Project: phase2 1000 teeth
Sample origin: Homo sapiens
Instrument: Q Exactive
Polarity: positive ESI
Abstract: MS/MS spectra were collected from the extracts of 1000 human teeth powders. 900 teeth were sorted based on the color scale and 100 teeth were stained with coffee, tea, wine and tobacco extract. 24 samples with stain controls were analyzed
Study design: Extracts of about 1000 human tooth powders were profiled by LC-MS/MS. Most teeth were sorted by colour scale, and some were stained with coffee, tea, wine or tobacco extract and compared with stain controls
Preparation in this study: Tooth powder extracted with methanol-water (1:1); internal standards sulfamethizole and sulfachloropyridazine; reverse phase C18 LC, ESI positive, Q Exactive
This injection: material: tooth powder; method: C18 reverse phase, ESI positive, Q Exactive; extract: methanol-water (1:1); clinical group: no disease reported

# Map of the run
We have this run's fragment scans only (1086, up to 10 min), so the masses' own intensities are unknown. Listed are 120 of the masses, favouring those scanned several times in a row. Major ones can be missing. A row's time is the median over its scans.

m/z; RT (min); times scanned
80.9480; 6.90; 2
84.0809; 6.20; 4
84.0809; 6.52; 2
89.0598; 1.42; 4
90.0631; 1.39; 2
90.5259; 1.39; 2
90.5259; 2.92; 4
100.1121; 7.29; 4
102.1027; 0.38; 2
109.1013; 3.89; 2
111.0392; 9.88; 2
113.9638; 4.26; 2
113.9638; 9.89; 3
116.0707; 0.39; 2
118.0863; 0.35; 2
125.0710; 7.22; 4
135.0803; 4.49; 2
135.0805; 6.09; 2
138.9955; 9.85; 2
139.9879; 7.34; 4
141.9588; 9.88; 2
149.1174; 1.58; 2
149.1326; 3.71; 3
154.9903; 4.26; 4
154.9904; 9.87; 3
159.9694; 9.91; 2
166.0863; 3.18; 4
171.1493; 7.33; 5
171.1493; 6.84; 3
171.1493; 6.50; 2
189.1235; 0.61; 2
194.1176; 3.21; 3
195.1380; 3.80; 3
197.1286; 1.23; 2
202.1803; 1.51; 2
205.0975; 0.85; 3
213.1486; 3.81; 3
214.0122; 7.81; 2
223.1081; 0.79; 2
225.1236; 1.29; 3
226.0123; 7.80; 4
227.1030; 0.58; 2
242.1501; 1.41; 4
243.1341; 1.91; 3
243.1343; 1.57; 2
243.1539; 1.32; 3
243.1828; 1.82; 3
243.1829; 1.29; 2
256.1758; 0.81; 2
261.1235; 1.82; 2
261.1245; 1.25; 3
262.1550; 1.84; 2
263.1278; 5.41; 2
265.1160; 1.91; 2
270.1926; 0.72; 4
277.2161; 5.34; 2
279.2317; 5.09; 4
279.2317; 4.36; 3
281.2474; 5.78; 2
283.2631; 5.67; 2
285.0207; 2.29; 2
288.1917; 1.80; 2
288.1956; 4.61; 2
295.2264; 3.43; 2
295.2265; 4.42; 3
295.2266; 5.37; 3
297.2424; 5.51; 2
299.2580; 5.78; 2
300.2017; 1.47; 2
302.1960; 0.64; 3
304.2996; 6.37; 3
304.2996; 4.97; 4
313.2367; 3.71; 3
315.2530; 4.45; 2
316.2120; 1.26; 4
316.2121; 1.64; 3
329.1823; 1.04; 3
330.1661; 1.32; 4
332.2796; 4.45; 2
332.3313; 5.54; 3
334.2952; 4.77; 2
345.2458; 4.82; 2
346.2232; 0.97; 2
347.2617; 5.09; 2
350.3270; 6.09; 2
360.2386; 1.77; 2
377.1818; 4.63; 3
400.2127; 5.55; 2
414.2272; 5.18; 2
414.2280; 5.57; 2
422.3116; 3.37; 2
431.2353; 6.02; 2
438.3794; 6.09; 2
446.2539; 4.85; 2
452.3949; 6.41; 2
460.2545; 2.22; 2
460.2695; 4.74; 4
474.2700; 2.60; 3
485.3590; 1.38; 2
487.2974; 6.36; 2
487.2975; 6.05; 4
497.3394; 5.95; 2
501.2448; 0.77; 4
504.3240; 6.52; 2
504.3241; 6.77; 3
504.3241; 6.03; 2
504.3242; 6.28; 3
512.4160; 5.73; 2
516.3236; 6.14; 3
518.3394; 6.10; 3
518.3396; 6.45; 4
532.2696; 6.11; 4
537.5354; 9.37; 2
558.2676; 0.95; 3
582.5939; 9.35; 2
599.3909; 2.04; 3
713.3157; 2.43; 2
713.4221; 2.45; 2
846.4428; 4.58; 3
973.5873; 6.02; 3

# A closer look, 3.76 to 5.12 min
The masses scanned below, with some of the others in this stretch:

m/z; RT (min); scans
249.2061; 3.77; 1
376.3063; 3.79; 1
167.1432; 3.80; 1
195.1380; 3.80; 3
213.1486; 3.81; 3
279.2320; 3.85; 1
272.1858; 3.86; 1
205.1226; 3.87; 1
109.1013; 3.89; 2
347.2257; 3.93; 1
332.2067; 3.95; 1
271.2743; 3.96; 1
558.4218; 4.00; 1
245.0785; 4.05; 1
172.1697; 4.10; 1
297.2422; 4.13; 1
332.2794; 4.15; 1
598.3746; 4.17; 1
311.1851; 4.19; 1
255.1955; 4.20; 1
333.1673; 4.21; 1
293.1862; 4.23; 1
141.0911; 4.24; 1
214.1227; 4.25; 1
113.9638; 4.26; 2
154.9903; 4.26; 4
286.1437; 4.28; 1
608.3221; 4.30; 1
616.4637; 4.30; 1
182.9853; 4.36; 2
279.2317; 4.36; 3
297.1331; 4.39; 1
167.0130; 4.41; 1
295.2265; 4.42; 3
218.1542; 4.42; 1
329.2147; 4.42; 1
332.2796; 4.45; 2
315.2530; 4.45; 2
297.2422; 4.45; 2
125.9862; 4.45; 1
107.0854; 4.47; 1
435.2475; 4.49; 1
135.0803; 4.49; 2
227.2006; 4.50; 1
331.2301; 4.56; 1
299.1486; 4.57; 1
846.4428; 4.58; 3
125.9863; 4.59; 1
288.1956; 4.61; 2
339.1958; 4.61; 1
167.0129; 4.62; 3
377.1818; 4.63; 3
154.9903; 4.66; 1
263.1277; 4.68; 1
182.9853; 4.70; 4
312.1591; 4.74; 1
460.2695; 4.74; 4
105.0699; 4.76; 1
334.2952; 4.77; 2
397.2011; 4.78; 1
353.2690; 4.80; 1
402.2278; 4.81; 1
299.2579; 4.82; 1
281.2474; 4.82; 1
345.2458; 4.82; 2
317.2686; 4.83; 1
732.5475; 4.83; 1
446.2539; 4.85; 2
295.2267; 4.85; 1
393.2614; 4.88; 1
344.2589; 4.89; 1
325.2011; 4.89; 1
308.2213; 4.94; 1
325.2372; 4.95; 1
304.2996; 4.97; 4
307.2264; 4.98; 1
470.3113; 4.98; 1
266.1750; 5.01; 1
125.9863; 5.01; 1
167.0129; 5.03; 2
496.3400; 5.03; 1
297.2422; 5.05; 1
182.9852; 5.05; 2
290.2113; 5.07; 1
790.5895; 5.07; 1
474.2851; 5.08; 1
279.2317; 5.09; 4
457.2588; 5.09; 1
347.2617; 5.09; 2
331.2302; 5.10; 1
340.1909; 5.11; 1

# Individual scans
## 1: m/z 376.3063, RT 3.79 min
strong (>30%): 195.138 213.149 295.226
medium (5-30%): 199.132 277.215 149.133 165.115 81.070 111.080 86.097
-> Best ion formula, uncertain: C20H42NO5+.
Peak assignments:
295.226 = C18H31O3+
195.138 = C12H19O2+
165.115 = C10H15NO+•
149.133 = C11H17+
111.080 = C7H11O+
81.070 = C6H9+
Candidates for C20H38O5 [M+NH4]+, with the chance of each:
11,13-dimethoxy-12-hydroxy-9-octadecenoic acid, CCCCCC(OC)C(O)C(C=CCCCCCCCC(=O)O)OC 0.06
9,12-dimethoxy-13-hydroxy-10-octadecenoic acid, CCCCCC(O)C(C=CC(CCCCCCCC(=O)O)OC)OC 0.04
something else 0.90

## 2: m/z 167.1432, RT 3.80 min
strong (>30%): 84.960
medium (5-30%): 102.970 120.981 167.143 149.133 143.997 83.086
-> Ion formula C11H19O+; adduct and structure open. Much of the strong signal is not assigned to this ion.

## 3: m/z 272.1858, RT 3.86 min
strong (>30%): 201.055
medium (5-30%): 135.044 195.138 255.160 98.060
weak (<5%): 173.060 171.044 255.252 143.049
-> Ion C14H26NO4+, likely [M+NH4]+ of C14H22O4; structure open.

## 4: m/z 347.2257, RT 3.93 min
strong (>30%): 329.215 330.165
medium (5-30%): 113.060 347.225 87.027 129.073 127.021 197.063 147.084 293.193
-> Neutral losses: H2O to 329.215, 3 H2O to 293.193. Fragments with one fitting formula: 113.060 C6H9O2+. No formula scored well. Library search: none.

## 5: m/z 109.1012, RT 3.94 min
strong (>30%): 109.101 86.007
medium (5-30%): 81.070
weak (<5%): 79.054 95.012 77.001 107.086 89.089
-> Ion formula C8H13+; adduct and structure open.

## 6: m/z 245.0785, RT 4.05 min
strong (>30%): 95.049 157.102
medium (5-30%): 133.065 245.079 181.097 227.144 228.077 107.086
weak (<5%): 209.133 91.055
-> [M+Na]+ of C12H14O4; a weak lead is Diethyl phthalate, CCOC(=O)c1ccccc1C(=O)OCC or something close to it. Another ion of the same compound would help confirm this.
Peak assignments:
245.079 = C12H14NaO4+ (precursor)
133.065 = C9H9O+
107.086 = C8H11+
95.049 = C6H7O+
91.055 = C7H7+

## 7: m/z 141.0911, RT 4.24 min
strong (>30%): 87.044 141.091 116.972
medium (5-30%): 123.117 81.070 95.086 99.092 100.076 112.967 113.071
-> Ion formula C8H13O2+; adduct and structure open. May be an in-source fragment.

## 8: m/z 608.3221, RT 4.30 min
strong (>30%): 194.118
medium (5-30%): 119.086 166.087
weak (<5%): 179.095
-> Ranked ion formulas (unconfirmed): C35H46NO8+, score 0.51. The first would be C35H45NO8 as [M+H]+. If C35H46NO8+: fragments: 194.118 C11H16NO2+, 166.087 C9H12NO2+, 119.086 C9H11+. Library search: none.

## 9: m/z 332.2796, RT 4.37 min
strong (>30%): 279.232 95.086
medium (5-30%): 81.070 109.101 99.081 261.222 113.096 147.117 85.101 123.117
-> Ion C18H38NO4+, likely [M+NH4]+ of C18H34O4; structure open.
Peak assignments:
279.232 = C18H31O2+ (loss of 2 H2O + NH3)
261.222 = C18H29O+
147.117 = C11H15+
123.117 = C9H15+
113.096 = C7H13O+
109.101 = C8H13+
99.081 = C6H11O+
95.086 = C7H11+
85.101 = C6H13+
81.070 = C6H9+

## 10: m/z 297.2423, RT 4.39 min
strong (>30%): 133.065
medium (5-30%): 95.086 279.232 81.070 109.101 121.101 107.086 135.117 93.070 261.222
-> Elutes with scan 9, and the two masses fit one molecule, C18H34O4, as [M+NH4]+ there and [M+H-H2O]+ here. That would make the ion C18H33O3+.
Peak assignments:
279.232 = C18H31O2+ (loss of H2O)
261.222 = C18H29O+ (loss of 2 H2O)
135.117 = C10H15+
133.065 = C9H9O+
121.101 = C9H13+
109.101 = C8H13+
107.086 = C8H11+
95.086 = C7H11+
93.070 = C7H9+
81.070 = C6H9+

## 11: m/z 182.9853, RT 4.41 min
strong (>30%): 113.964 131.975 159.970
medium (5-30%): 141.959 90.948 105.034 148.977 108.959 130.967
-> Reads as inorganic or metal-containing ion.

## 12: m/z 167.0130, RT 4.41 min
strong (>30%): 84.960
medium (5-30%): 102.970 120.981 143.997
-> Reads as inorganic or metal-containing ion.

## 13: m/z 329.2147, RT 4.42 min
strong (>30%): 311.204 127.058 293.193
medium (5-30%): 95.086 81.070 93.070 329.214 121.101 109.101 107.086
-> Best ion formula, uncertain: C18H33O3S+.
Peak assignments:
329.214 = C18H33O3S+ (precursor)
311.204 = C18H31O2S+ (loss of H2O)
293.193 = C18H29OS+ (loss of 2 H2O)
127.058 = C7H11S+
121.101 = C9H13+
109.101 = C8H13+
107.086 = C8H11+
95.086 = C7H11+
93.070 = C7H9+
81.070 = C6H9+

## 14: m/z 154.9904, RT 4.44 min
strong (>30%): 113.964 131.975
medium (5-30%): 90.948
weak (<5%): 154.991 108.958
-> Reads as inorganic or metal-containing ion.

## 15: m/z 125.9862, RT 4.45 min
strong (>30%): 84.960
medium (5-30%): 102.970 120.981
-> Reads as calcium adduct ion (CaC3H4NO2+).

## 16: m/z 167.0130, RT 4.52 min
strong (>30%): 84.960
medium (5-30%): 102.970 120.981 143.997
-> Reads as inorganic or metal-containing ion.

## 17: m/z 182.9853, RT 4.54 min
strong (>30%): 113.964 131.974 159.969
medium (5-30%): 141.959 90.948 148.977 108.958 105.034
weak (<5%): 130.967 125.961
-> Reads as iron adduct ion (FeC5H7N2O2+).

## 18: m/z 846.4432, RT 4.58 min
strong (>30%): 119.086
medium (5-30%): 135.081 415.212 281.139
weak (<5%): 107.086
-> Best ion formula, uncertain: C48H64NO12+. Another ion of the same compound would help confirm this.
Peak assignments:
415.212 = C24H31O6+
281.139 = C15H21O5+
135.081 = C9H11O+
119.086 = C9H11+
107.086 = C8H11+

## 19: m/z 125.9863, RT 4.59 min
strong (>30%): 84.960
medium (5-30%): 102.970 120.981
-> Reads as calcium adduct ion (CaC3H4NO2+).

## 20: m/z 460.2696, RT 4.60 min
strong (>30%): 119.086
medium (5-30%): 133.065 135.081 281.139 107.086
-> Tentatively N=C(N)c1ccc(OCCCC2CCN(CCCOc3ccc(C(=N)N)cc3)CC2)cc1 (C25H35N5O2, [M+Na]+). A better scan would help confirm this.
Peak assignments:
281.139 = C14H18N4NaO+
135.081 = C9H11O+
133.065 = C9H9O+
119.086 = C9H11+
107.086 = C8H11+
Candidates for C25H35N5O2 [M+Na]+, with the chance of each:
N=C(N)c1ccc(OCCCC2CCN(CCCOc3ccc(C(=N)N)cc3)CC2)cc1 0.60
something else 0.40

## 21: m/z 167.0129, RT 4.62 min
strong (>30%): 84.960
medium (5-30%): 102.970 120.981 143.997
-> Reads as inorganic or metal-containing ion.

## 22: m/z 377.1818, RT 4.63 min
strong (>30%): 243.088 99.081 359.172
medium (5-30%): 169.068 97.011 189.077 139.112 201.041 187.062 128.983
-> Neutral losses: H2O to 359.172. Fragments with one fitting formula: 139.112 C9H15O+, 99.081 C6H11O+. Ranked ion formulas (unconfirmed): C18H33O4S2+, score 0.47. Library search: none.

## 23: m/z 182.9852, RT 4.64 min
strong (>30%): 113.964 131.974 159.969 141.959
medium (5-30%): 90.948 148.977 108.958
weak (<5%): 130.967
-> Reads as iron adduct ion (FeC5H7N2O2+).

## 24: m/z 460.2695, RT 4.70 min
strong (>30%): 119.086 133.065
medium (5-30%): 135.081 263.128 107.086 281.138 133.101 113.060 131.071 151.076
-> Ion C26H38NO6+, likely [M+NH4]+ of C26H34O6; structure open.
Peak assignments:
281.138 = C15H21O5+
263.128 = C15H19O4+
151.076 = C9H11O2+
135.081 = C9H11O+
133.101 = C10H13+
133.065 = C9H9O+
131.071 = C6H11O3+
119.086 = C9H11+
113.060 = C6H9O2+
107.086 = C8H11+

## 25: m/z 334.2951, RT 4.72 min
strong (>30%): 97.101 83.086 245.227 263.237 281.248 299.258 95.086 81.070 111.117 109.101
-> [M+NH4]+ of C18H36O4; probably 9,10-Dihydroxystearic acid, CCCCCCCCC(O)C(O)CCCCCCCC(=O)O or a near isomer. Likely class: Fatty Acyls.
Peak assignments:
299.258 = C18H35O3+ (loss of H2O + NH3)
281.248 = C18H33O2+ (loss of 2 H2O + NH3)
263.237 = C18H31O+
245.227 = C18H29+
111.117 = C8H15+
109.101 = C8H13+
97.101 = C7H13+
95.086 = C7H11+
83.086 = C6H11+
81.070 = C6H9+
Candidates for C18H36O4 [M+NH4]+, with the chance of each:
9,10-Dihydroxystearic acid, CCCCCCCCC(O)C(O)CCCCCCCC(=O)O 0.47
9,18-dihydroxyoctadecanoic acid, O=C(O)CCCCCCCC(O)CCCCCCCCCO 0.05
10,11-dihydroxy stearic acid, CCCCCCCC(O)C(O)CCCCCCCCC(=O)O 0.04
10,18-dihydroxyoctadecanoic acid, O=C(O)CCCCCCCCC(O)CCCCCCCCO 0.04
8,10-dihydroxyoctadecanoic acid, CCCCCCCCC(O)CC(O)CCCCCCC(=O)O 0.03
something else 0.37

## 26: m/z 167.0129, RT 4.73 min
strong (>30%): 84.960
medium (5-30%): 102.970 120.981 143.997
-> Reads as inorganic or metal-containing ion.

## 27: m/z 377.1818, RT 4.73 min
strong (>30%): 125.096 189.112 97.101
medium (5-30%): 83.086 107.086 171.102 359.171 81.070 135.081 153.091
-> Neutral losses: H2O to 359.171. Ranked ion formulas (unconfirmed): C17H29O9+, score 0.56; C18H25N4O5+, score 0.38. If C17H29O9+: assigned ions: 359.171 C17H27O8+, 189.112 C9H17O4+, 171.102 C9H15O3+, 153.091 C9H13O2+, 135.081 C9H11O+, 125.096 C8H13O+, 107.086 C8H11+, 97.101 C7H13+, 83.086 C6H11+, 81.070 C6H9+. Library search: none.

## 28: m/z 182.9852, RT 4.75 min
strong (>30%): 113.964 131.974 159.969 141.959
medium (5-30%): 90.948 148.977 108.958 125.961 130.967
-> Reads as iron adduct ion (FeC5H7N2O2+).

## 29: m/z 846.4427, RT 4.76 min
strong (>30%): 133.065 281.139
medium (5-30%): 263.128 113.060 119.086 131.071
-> [2M+NH4]+ of C24H30O6; a weak lead is Dimethyldibenzylidene sorbitol, Cc1ccc(C2OC3COC(c4ccc(C)c(C)c4)OC3C(C(O)CO)O2)cc1C or something close to it. Another ion of the same compound would help confirm this.
Peak assignments:
281.139 = C15H21O5+
263.128 = C15H19O4+
133.065 = C9H9O+
131.071 = C6H11O3+
119.086 = C9H11+
113.060 = C6H9O2+

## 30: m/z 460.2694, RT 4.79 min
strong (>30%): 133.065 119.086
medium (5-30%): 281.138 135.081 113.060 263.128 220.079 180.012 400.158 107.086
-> Best ion formula, uncertain: C26H38NO6+.
Peak assignments:
281.138 = C15H21O5+
263.128 = C15H19O4+
135.081 = C9H11O+
133.065 = C9H9O+
119.086 = C9H11+
113.060 = C6H9O2+
107.086 = C8H11+

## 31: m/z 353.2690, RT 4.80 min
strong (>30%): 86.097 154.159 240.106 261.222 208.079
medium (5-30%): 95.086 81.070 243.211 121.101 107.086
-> Fragments with one fitting formula: 154.159 C10H20N+, 121.101 C9H13+, 107.086 C8H11+, 95.086 C7H11+, 86.097 C5H12N+, 81.070 C6H9+. Commonly read as 86.097 (leucine or isoleucine immonium), though other structures fit. No formula scored well. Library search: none.

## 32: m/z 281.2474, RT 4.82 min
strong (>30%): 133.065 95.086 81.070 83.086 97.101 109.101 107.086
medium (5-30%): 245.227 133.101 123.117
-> Comes out with scan 25, and together they fit one molecule, C18H36O4, as [M+NH4]+ there and [M+H-2H2O]+ here. That would make the ion C18H33O2+.
Peak assignments:
245.227 = C18H29+ (loss of 2 H2O)
133.101 = C10H13+
123.117 = C9H15+
109.101 = C8H13+
107.086 = C8H11+
97.101 = C7H13+
95.086 = C7H11+
83.086 = C6H11+
81.070 = C6H9+

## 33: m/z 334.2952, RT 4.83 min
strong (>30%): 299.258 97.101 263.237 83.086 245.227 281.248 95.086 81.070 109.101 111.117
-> [M+NH4]+ of C18H36O4; probably 9,10-Dihydroxystearic acid, CCCCCCCCC(O)C(O)CCCCCCCC(=O)O or a near isomer. Likely class: Fatty Acyls.
Peak assignments:
299.258 = C18H35O3+ (loss of H2O + NH3)
281.248 = C18H33O2+ (loss of 2 H2O + NH3)
263.237 = C18H31O+
245.227 = C18H29+
111.117 = C8H15+
109.101 = C8H13+
97.101 = C7H13+
95.086 = C7H11+
83.086 = C6H11+
81.070 = C6H9+
Candidates for C18H36O4 [M+NH4]+, with the chance of each:
9,10-Dihydroxystearic acid, CCCCCCCCC(O)C(O)CCCCCCCC(=O)O 0.47
9,18-dihydroxyoctadecanoic acid, O=C(O)CCCCCCCC(O)CCCCCCCCCO 0.05
10,11-dihydroxy stearic acid, CCCCCCCC(O)C(O)CCCCCCCCC(=O)O 0.04
10,18-dihydroxyoctadecanoic acid, O=C(O)CCCCCCCCC(O)CCCCCCCCO 0.04
8,10-dihydroxyoctadecanoic acid, CCCCCCCCC(O)CC(O)CCCCCCC(=O)O 0.03
something else 0.37

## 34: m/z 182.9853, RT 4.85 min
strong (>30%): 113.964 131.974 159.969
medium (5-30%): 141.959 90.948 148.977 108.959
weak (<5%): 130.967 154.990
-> Reads as iron adduct ion (FeC5H7N2O2+).

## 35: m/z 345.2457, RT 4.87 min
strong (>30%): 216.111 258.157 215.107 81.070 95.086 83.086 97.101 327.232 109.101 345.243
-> Fragments with one fitting formula: 109.101 C8H13+, 97.101 C7H13+, 95.086 C7H11+, 83.086 C6H11+, 81.070 C6H9+. No formula scored well. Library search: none.

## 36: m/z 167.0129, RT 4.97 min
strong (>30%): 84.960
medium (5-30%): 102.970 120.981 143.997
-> Reads as inorganic or metal-containing ion.

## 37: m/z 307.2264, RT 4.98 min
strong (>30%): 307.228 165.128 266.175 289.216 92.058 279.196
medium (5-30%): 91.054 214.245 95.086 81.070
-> Best ion formula, uncertain: C19H31O3+. A better scan would help confirm this.
Peak assignments:
307.228 = C19H31O3+ (precursor)
289.216 = C19H29O2+ (loss of H2O)
279.196 = C17H27O3+ (loss of C2H4)
165.128 = C11H17O+
95.086 = C7H11+
91.054 = C7H7+
81.070 = C6H9+
Candidates for C19H30O3 [M+H]+, with the chance of each:
9-(3-methyl-5-pentylfuran-2-yl)non-8-enoic acid, CCCCCc1cc(C)c(C=CCCCCCCC(=O)O)o1 0.14
something else 0.86

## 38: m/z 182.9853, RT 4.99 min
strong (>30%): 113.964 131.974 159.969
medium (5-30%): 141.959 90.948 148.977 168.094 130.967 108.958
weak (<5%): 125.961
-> Reads as iron adduct ion (FeC5H7N2O2+).

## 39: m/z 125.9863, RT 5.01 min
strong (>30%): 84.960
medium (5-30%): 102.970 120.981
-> Reads as calcium adduct ion (CaC3H4NO2+).

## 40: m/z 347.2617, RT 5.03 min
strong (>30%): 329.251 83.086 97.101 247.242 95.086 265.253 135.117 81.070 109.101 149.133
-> Neutral losses: H2O to 329.251. Ranked ion formulas (unconfirmed): C19H39O3S+, score 0.70. The first would be C19H38O3S as [M+H]+. If C19H39O3S+: fragment formulas: 329.251 C19H37O2S+, 265.253 C18H33O+, 247.242 C18H31+, 149.133 C11H17+, 135.117 C10H15+, 109.101 C8H13+, 97.101 C7H13+, 95.086 C7H11+, 83.086 C6H11+, 81.070 C6H9+. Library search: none.

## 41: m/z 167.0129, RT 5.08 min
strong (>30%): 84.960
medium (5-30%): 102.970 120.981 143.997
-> Reads as inorganic or metal-containing ion.

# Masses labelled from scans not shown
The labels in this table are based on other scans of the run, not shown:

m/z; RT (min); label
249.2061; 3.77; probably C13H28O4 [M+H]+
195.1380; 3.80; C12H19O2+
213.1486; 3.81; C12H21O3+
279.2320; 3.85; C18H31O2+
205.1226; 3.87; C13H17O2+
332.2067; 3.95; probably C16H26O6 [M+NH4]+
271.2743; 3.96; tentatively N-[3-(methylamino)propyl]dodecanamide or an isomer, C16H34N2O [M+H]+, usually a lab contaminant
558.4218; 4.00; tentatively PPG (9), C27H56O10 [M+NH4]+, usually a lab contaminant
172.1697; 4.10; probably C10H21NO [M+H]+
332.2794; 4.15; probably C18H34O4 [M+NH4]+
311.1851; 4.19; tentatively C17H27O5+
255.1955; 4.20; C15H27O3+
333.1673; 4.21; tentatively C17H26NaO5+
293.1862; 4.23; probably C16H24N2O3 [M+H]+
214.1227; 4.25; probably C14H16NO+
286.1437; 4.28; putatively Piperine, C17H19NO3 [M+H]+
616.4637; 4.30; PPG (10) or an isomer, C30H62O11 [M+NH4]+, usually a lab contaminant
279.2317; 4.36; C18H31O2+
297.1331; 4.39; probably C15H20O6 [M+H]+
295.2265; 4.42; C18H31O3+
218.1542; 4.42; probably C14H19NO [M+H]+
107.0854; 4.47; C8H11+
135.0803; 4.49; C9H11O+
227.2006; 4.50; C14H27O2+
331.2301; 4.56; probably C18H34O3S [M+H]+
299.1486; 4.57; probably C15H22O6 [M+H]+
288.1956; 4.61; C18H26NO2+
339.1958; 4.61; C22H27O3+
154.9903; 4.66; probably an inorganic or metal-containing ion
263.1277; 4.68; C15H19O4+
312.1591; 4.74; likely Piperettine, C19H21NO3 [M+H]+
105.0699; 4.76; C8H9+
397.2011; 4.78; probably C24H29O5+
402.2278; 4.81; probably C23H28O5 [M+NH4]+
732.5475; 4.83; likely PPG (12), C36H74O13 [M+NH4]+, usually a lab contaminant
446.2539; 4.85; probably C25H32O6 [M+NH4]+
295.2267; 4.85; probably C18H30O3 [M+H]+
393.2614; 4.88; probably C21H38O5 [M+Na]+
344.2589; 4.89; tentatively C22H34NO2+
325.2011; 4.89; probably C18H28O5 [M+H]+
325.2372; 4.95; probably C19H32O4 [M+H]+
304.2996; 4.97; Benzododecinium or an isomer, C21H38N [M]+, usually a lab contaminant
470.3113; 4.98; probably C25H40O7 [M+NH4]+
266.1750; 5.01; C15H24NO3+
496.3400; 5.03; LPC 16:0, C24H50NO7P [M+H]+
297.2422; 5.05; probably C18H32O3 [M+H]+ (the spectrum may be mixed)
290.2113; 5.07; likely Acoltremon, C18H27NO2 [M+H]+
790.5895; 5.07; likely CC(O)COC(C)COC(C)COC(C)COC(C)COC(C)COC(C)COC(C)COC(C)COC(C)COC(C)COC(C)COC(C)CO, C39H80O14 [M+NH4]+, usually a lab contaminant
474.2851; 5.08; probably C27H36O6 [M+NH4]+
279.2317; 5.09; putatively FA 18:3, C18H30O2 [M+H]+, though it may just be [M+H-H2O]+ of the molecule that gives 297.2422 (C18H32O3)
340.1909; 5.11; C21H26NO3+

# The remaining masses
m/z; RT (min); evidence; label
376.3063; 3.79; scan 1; tentatively C20H42NO5+
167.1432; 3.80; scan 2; probably C11H19O+ (the spectrum may be mixed)
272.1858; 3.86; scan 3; probably C14H22O4 [M+NH4]+
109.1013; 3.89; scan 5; probably C8H13+
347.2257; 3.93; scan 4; not assigned
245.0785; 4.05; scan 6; tentatively Diethyl phthalate or an isomer, C12H14O4 [M+Na]+, usually a lab contaminant
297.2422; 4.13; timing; probably [M+H-H2O]+ of the molecule that gives 332.2794 (C18H34O4)
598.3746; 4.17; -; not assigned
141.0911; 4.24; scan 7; probably C8H13O2+
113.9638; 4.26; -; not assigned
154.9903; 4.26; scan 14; probably an inorganic or metal-containing ion
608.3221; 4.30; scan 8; not assigned
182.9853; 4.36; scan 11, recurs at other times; probably an inorganic or metal-containing ion (perhaps background, or a peak's tail)
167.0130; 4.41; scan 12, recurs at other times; probably an inorganic or metal-containing ion (perhaps background, or a peak's tail)
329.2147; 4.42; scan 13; tentatively C18H33O3S+
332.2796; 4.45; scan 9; probably C18H34O4 [M+NH4]+
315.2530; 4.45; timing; probably [M+H]+ of the molecule that gives 332.2796 (C18H34O4)
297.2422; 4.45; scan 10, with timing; probably [M+H-H2O]+ of the molecule that gives 332.2796 (C18H34O4)
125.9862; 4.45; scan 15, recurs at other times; probably a calcium adduct ion (perhaps background, or a peak's tail)
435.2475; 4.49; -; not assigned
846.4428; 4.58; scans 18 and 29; tentatively Dimethyldibenzylidene sorbitol or an isomer, C24H30O6 [2M+NH4]+
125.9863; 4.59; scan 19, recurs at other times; probably a calcium adduct ion (perhaps background, or a peak's tail)
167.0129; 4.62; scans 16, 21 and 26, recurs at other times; probably an inorganic or metal-containing ion (perhaps background, or a peak's tail)
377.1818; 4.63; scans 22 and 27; not assigned
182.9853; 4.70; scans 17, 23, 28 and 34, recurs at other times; probably an iron adduct ion (perhaps background, or a peak's tail)
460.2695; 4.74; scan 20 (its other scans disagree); tentatively N=C(N)c1ccc(OCCCC2CCN(CCCOc3ccc(C(=N)N)cc3)CC2)cc1, C25H35N5O2 [M+Na]+
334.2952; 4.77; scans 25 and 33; likely 9,10-Dihydroxystearic acid or an isomer, C18H36O4 [M+NH4]+
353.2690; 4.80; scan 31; not assigned
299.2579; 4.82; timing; probably [M+H-H2O]+ of the molecule that gives 334.2952 (likely 9,10-Dihydroxystearic acid or an isomer)
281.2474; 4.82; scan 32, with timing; probably [M+H-2H2O]+ of the molecule that gives 334.2952 (likely 9,10-Dihydroxystearic acid or an isomer)
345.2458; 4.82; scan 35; not assigned
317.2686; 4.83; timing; probably [M+H]+ of the molecule that gives 334.2952 (likely 9,10-Dihydroxystearic acid or an isomer)
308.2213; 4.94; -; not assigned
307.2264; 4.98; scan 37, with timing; probably [M+H-H2O]+ of the molecule that gives 325.2372 (C19H32O4)
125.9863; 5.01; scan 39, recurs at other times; probably a calcium adduct ion (perhaps background, or a peak's tail)
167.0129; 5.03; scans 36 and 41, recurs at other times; probably an inorganic or metal-containing ion (perhaps background, or a peak's tail)
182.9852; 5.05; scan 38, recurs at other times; probably an iron adduct ion (perhaps background, or a peak's tail)
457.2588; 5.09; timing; probably [M+H]+ of the molecule that gives 474.2851 (C27H36O6)
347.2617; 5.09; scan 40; not assigned
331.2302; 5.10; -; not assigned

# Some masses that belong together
- At 4.15 min, 2 masses probably come from one molecule, C18H34O4: 332.2794 [M+NH4]+ and 297.2422 [M+H-H2O]+.
- At 4.45 min, 3 masses probably come from one molecule, C18H34O4: 332.2796 [M+NH4]+, 315.2530 [M+H]+ and 297.2422 [M+H-H2O]+.
- At 4.77 min, 4 masses probably come from one molecule, likely 9,10-Dihydroxystearic acid or an isomer (C18H36O4): 334.2952 [M+NH4]+, 317.2686 [M+H]+, 299.2579 [M+H-H2O]+ and 281.2474 [M+H-2H2O]+.
- At 4.95 min, 2 masses probably come from one molecule, C19H32O4: 325.2372 [M+H]+ and 307.2264 [M+H-H2O]+.
- At 5.08 min, 2 masses probably come from one molecule, C27H36O6: 474.2851 [M+NH4]+ and 457.2588 [M+H]+.